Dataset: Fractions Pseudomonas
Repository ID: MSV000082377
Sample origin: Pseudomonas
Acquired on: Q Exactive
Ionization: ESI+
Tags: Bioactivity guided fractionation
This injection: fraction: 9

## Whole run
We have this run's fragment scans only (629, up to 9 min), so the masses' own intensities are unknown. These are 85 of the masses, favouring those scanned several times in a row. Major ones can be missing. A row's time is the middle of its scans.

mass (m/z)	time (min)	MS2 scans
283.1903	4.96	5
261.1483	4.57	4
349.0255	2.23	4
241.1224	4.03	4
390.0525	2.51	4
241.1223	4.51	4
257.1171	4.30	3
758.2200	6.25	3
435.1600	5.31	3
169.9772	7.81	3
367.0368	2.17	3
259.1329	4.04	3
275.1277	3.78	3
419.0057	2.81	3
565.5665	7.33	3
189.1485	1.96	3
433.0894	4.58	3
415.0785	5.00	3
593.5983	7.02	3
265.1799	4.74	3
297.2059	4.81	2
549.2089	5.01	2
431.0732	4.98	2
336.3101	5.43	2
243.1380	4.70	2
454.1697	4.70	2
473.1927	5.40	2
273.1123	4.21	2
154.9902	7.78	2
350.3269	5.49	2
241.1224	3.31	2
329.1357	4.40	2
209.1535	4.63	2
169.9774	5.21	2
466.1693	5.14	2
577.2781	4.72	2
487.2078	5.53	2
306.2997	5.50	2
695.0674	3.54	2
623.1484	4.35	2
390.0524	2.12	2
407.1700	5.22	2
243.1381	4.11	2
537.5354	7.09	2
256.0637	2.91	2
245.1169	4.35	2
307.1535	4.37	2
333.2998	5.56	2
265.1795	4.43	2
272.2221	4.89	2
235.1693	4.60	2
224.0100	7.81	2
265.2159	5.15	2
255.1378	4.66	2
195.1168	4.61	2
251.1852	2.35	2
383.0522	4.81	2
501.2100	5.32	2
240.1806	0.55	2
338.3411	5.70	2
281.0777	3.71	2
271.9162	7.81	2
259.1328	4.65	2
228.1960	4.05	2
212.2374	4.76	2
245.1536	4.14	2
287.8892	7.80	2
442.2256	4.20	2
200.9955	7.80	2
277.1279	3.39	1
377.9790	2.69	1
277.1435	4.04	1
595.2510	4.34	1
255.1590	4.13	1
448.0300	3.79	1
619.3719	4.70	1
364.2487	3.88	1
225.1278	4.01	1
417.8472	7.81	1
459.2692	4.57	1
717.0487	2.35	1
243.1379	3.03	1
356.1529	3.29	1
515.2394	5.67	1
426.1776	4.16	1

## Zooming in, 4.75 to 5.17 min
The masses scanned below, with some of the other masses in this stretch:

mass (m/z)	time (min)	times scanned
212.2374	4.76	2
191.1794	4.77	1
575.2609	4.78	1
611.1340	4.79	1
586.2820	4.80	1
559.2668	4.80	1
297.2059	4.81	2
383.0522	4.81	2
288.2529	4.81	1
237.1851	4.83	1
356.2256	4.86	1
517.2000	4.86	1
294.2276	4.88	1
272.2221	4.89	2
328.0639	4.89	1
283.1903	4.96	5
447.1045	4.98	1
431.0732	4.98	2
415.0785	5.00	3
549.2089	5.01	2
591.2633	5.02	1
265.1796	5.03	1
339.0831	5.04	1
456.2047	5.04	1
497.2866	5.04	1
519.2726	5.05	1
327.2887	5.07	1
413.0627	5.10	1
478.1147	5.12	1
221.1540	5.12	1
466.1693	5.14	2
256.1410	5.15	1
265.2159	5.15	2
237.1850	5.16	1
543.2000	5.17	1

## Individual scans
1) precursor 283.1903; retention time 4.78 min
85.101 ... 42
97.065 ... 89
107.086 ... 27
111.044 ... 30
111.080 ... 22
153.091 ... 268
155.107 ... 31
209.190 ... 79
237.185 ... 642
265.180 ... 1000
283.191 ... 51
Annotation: Likely formula C16H26O4 ([M+H]+, ion C16H27O4+).
Annotated peaks: 283.191 = C16H27O4+ precursor; 265.180 = C16H25O3+; 237.185 = C15H25O2+; 209.190 = C14H25O+; 153.091 = C9H13O2+; 97.065 = C6H9O+; 85.101 = C6H13+

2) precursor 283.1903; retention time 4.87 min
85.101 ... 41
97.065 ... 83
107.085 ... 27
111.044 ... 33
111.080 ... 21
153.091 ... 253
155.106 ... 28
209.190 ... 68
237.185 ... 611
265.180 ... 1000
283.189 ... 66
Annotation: Likely formula C16H26O4 ([M+H]+, ion C16H27O4+).
Annotated peaks: 283.189 = C16H27O4+ precursor; 265.180 = C16H25O3+; 237.185 = C15H25O2+; 209.190 = C14H25O+; 153.091 = C9H13O2+; 97.065 = C6H9O+; 85.101 = C6H13+

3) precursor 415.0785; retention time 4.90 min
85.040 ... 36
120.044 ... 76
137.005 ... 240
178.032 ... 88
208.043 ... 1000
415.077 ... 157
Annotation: Best ion formula, uncertain: C20H19N2O4S2+.
Annotated peaks: 415.077 = C20H19N2O4S2+ precursor; 208.043 = C10H10NO2S+; 178.032 = C9H8NOS+; 137.005 = C7H5OS+; 120.044 = C7H6NO+

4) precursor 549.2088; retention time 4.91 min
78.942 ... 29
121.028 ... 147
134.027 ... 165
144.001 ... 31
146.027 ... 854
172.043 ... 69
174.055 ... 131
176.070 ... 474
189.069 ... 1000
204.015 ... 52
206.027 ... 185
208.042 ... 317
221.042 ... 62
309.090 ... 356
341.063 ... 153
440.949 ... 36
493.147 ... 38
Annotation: Tentative formulas, best first: C27H37N2O6S2+, score 0.15. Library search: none.

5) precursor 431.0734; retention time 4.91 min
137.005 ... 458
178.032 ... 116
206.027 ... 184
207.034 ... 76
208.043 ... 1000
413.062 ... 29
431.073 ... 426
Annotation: Likely formula C20H18N2O5S2 ([M+H]+, ion C20H19N2O5S2+).
Annotated peaks: 431.073 = C20H19N2O5S2+ precursor; 208.043 = C10H10NO2S+; 206.027 = C10H8NO2S+; 178.032 = C9H8NOS+; 137.005 = C7H5OS+

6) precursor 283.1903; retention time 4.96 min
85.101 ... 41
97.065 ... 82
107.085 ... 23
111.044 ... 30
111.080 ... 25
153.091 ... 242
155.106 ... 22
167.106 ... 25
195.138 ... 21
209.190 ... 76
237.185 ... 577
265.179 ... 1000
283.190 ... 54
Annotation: Likely formula C16H26O4 ([M+H]+, ion C16H27O4+).
Annotated peaks: 283.190 = C16H27O4+ precursor; 265.179 = C16H25O3+; 237.185 = C15H25O2+; 209.190 = C14H25O+; 153.091 = C9H13O2+; 97.065 = C6H9O+; 85.101 = C6H13+

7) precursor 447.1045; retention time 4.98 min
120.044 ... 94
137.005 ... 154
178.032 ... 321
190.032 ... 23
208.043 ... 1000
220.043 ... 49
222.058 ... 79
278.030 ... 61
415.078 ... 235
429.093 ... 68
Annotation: Likely formula C21H22N2O5S2 ([M+H]+, ion C21H23N2O5S2+).
Annotated peaks: 429.093 = C21H21N2O4S2+; 415.078 = C20H19N2O4S2+; 278.030 = C13H12NO2S2+; 222.058 = C11H12NO2S+; 220.043 = C11H10NO2S+; 208.043 = C10H10NO2S+; 178.032 = C9H8NOS+; 137.005 = C7H5OS+; 120.044 = C7H6NO+

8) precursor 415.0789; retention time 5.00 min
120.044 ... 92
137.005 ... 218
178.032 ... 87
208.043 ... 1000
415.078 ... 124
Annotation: Best ion formula, uncertain: C20H19N2O4S2+.
Annotated peaks: 415.078 = C20H19N2O4S2+ precursor; 208.043 = C10H10NO2S+; 178.032 = C9H8NOS+; 137.005 = C7H5OS+; 120.044 = C7H6NO+

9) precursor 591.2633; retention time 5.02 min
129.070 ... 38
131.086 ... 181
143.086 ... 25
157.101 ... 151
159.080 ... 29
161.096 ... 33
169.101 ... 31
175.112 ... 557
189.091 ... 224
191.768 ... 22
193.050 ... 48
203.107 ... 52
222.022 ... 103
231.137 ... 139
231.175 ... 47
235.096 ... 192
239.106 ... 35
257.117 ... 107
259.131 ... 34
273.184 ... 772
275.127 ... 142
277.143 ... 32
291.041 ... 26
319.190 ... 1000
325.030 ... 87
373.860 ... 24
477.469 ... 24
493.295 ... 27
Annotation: By mass alone: 157.101 C12H13+, 131.086 C10H11+. No confident formula. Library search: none.

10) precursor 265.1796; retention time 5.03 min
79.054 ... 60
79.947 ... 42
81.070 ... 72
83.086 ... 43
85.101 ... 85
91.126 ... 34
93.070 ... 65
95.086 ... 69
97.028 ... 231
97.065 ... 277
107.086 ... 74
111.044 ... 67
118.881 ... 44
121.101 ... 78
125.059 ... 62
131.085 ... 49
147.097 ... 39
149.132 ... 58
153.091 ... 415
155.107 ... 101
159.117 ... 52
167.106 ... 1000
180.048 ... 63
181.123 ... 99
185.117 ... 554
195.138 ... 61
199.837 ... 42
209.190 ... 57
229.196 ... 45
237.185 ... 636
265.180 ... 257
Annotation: This mass peaks at the same time as that of scan 1, and the two masses fit one molecule, C16H26O4, as [M+H]+ there and [M+H-H2O]+ here. The ion is then C16H25O3+.
Annotated peaks: 265.180 = C16H25O3+ precursor; 237.185 = C15H25O2+; 209.190 = C14H25O+; 195.138 = C12H19O2+; 185.117 = C10H17O3+; 181.123 = C11H17O2+; 167.106 = C10H15O2+; 159.117 = C12H15+; 155.107 = C9H15O2+; 153.091 = C9H13O2+; 149.132 = C11H17+; 131.085 = C10H11+; 125.059 = C7H9O2+; 121.101 = C9H13+; 111.044 = C6H7O2+; 107.086 = C8H11+; 97.065 = C6H9O+; 97.028 = C5H5O2+; 95.086 = C7H11+; 93.070 = C7H9+; 85.101 = C6H13+; 83.086 = C6H11+; 81.070 = C6H9+; 79.054 = C6H7+

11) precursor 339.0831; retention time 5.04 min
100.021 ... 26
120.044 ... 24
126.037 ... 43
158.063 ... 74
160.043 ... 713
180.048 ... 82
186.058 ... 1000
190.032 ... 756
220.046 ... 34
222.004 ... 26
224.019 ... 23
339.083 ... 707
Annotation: Level 3: C15H18N2O3S2 | [M+H]+ | Pyochelin Methyl Ester or isomer | COC(=O)C1CSC(C2CSC(c3ccccc3O)=N2)N1C.
Annotated peaks: 339.083 = C15H19N2O3S2+ precursor; 222.004 = C10H8NOS2+; 190.032 = C10H8NOS+; 186.058 = C8H12NO2S+; 180.048 = C9H10NOS+; 160.043 = C6H10NO2S+; 158.063 = C7H12NOS+; 126.037 = C6H8NS+; 120.044 = C7H6NO+; 100.021 = C4H6NS+

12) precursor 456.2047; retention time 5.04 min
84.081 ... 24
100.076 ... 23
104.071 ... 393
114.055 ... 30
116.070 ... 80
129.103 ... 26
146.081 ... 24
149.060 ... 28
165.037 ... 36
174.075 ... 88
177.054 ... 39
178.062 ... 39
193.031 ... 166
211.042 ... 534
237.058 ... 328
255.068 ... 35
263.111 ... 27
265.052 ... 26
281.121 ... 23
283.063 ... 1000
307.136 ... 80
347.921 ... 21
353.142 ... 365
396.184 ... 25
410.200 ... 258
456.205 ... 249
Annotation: Losses from the precursor: CH2O2 to 410.200. Tentative formulas, best first: C22H34NO7S+, score 0.87. If right, neutral C22H33NO7S, [M+H]+. Assuming C22H34NO7S+: fragments: 410.200 C21H32NO5S+, 353.142 C18H25O5S+, 307.136 C17H23O3S+, 283.063 C13H15O5S+, 237.058 C12H13O3S+, 211.042 C10H11O3S+, 193.031 C10H9O2S+, 174.075 C7H12NO4+, 116.070 C5H10NO2+, 104.071 C4H10NO2+. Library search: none.

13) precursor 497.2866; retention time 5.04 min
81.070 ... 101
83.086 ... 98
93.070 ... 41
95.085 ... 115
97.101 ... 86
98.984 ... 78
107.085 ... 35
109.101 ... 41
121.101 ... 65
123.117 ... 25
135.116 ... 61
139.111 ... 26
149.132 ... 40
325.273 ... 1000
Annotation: Likely formula C23H45O9P ([M+H]+, ion C23H46O9P+). Class: Glycerophospholipids.
Annotated peaks: 325.273 = C20H37O3+; 135.116 = C10H15+; 121.101 = C9H13+; 109.101 = C8H13+; 98.984 = H4O4P+; 97.101 = C7H13+; 95.085 = C7H11+; 93.070 = C7H9+; 83.086 = C6H11+; 81.070 = C6H9+

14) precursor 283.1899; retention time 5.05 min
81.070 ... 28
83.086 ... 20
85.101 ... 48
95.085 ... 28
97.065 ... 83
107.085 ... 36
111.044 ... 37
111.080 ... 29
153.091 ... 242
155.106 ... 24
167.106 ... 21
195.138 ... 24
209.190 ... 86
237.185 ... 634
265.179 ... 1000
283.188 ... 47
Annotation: Likely formula C16H26O4 ([M+H]+, ion C16H27O4+).
Annotated peaks: 283.188 = C16H27O4+ precursor; 265.179 = C16H25O3+; 237.185 = C15H25O2+; 209.190 = C14H25O+; 153.091 = C9H13O2+; 97.065 = C6H9O+; 85.101 = C6H13+

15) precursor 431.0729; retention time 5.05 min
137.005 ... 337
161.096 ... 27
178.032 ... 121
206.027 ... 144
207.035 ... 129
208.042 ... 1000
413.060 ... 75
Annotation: Likely formula C20H18N2O5S2 ([M+H]+, ion C20H19N2O5S2+).
Annotated peaks: 413.060 = C20H17N2O4S2+; 208.042 = C10H10NO2S+; 207.035 = C10H9NO2S+•; 206.027 = C10H8NO2S+; 178.032 = C9H8NOS+; 137.005 = C7H5OS+

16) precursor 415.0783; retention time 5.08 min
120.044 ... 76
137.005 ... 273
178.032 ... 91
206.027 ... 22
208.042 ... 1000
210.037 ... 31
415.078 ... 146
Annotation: Best ion formula, uncertain: C20H19N2O4S2+.
Annotated peaks: 415.078 = C20H19N2O4S2+ precursor; 208.042 = C10H10NO2S+; 178.032 = C9H8NOS+; 137.005 = C7H5OS+; 120.044 = C7H6NO+

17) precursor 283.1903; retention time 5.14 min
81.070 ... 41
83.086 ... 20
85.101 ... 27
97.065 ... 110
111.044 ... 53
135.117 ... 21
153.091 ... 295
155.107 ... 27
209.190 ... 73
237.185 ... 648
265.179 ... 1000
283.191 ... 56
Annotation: Likely formula C16H26O4 ([M+H]+, ion C16H27O4+).
Annotated peaks: 283.191 = C16H27O4+ precursor; 265.179 = C16H25O3+; 237.185 = C15H25O2+; 209.190 = C14H25O+; 153.091 = C9H13O2+; 111.044 = C6H7O2+; 97.065 = C6H9O+; 81.070 = C6H9+

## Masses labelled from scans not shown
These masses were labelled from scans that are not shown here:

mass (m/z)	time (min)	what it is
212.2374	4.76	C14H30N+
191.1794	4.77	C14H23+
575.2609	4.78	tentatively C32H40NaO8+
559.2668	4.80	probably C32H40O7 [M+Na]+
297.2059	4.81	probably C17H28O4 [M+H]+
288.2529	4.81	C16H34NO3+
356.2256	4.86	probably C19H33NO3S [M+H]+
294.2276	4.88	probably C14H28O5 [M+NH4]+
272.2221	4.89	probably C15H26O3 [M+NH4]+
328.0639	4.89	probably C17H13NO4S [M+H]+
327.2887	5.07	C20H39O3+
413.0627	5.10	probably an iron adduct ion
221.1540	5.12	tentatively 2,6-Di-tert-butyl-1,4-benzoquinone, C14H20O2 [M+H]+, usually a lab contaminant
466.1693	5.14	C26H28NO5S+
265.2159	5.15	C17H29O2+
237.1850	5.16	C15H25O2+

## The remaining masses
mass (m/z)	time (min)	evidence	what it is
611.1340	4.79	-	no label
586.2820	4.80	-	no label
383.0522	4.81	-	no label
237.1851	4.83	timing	probably [M+H-H2O]+ of the molecule that gives 272.2221 (C15H26O3)
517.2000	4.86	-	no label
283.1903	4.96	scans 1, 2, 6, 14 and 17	probably C16H26O4 [M+H]+
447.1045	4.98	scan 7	probably C21H22N2O5S2 [M+H]+
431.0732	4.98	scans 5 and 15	probably C20H18N2O5S2 [M+H]+
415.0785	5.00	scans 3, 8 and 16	tentatively C20H19N2O4S2+
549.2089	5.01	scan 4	no label
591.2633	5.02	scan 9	no label
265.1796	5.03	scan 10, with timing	probably [M+H-H2O]+ of the molecule that gives 283.1903 (C16H26O4)
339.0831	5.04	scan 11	tentatively Pyochelin Methyl Ester or an isomer, C15H18N2O3S2 [M+H]+
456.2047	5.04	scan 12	no label
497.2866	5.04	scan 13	probably C23H45O9P [M+H]+
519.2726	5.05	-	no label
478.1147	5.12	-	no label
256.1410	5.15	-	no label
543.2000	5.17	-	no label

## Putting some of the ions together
- At 4.89 min, 2 masses probably come from one molecule, C15H26O3: 272.2221 [M+NH4]+ and 237.1851 [M+H-H2O]+.
- At 4.96 min, 2 masses probably come from one molecule, C16H26O4: 283.1903 [M+H]+ and 265.1796 [M+H-H2O]+.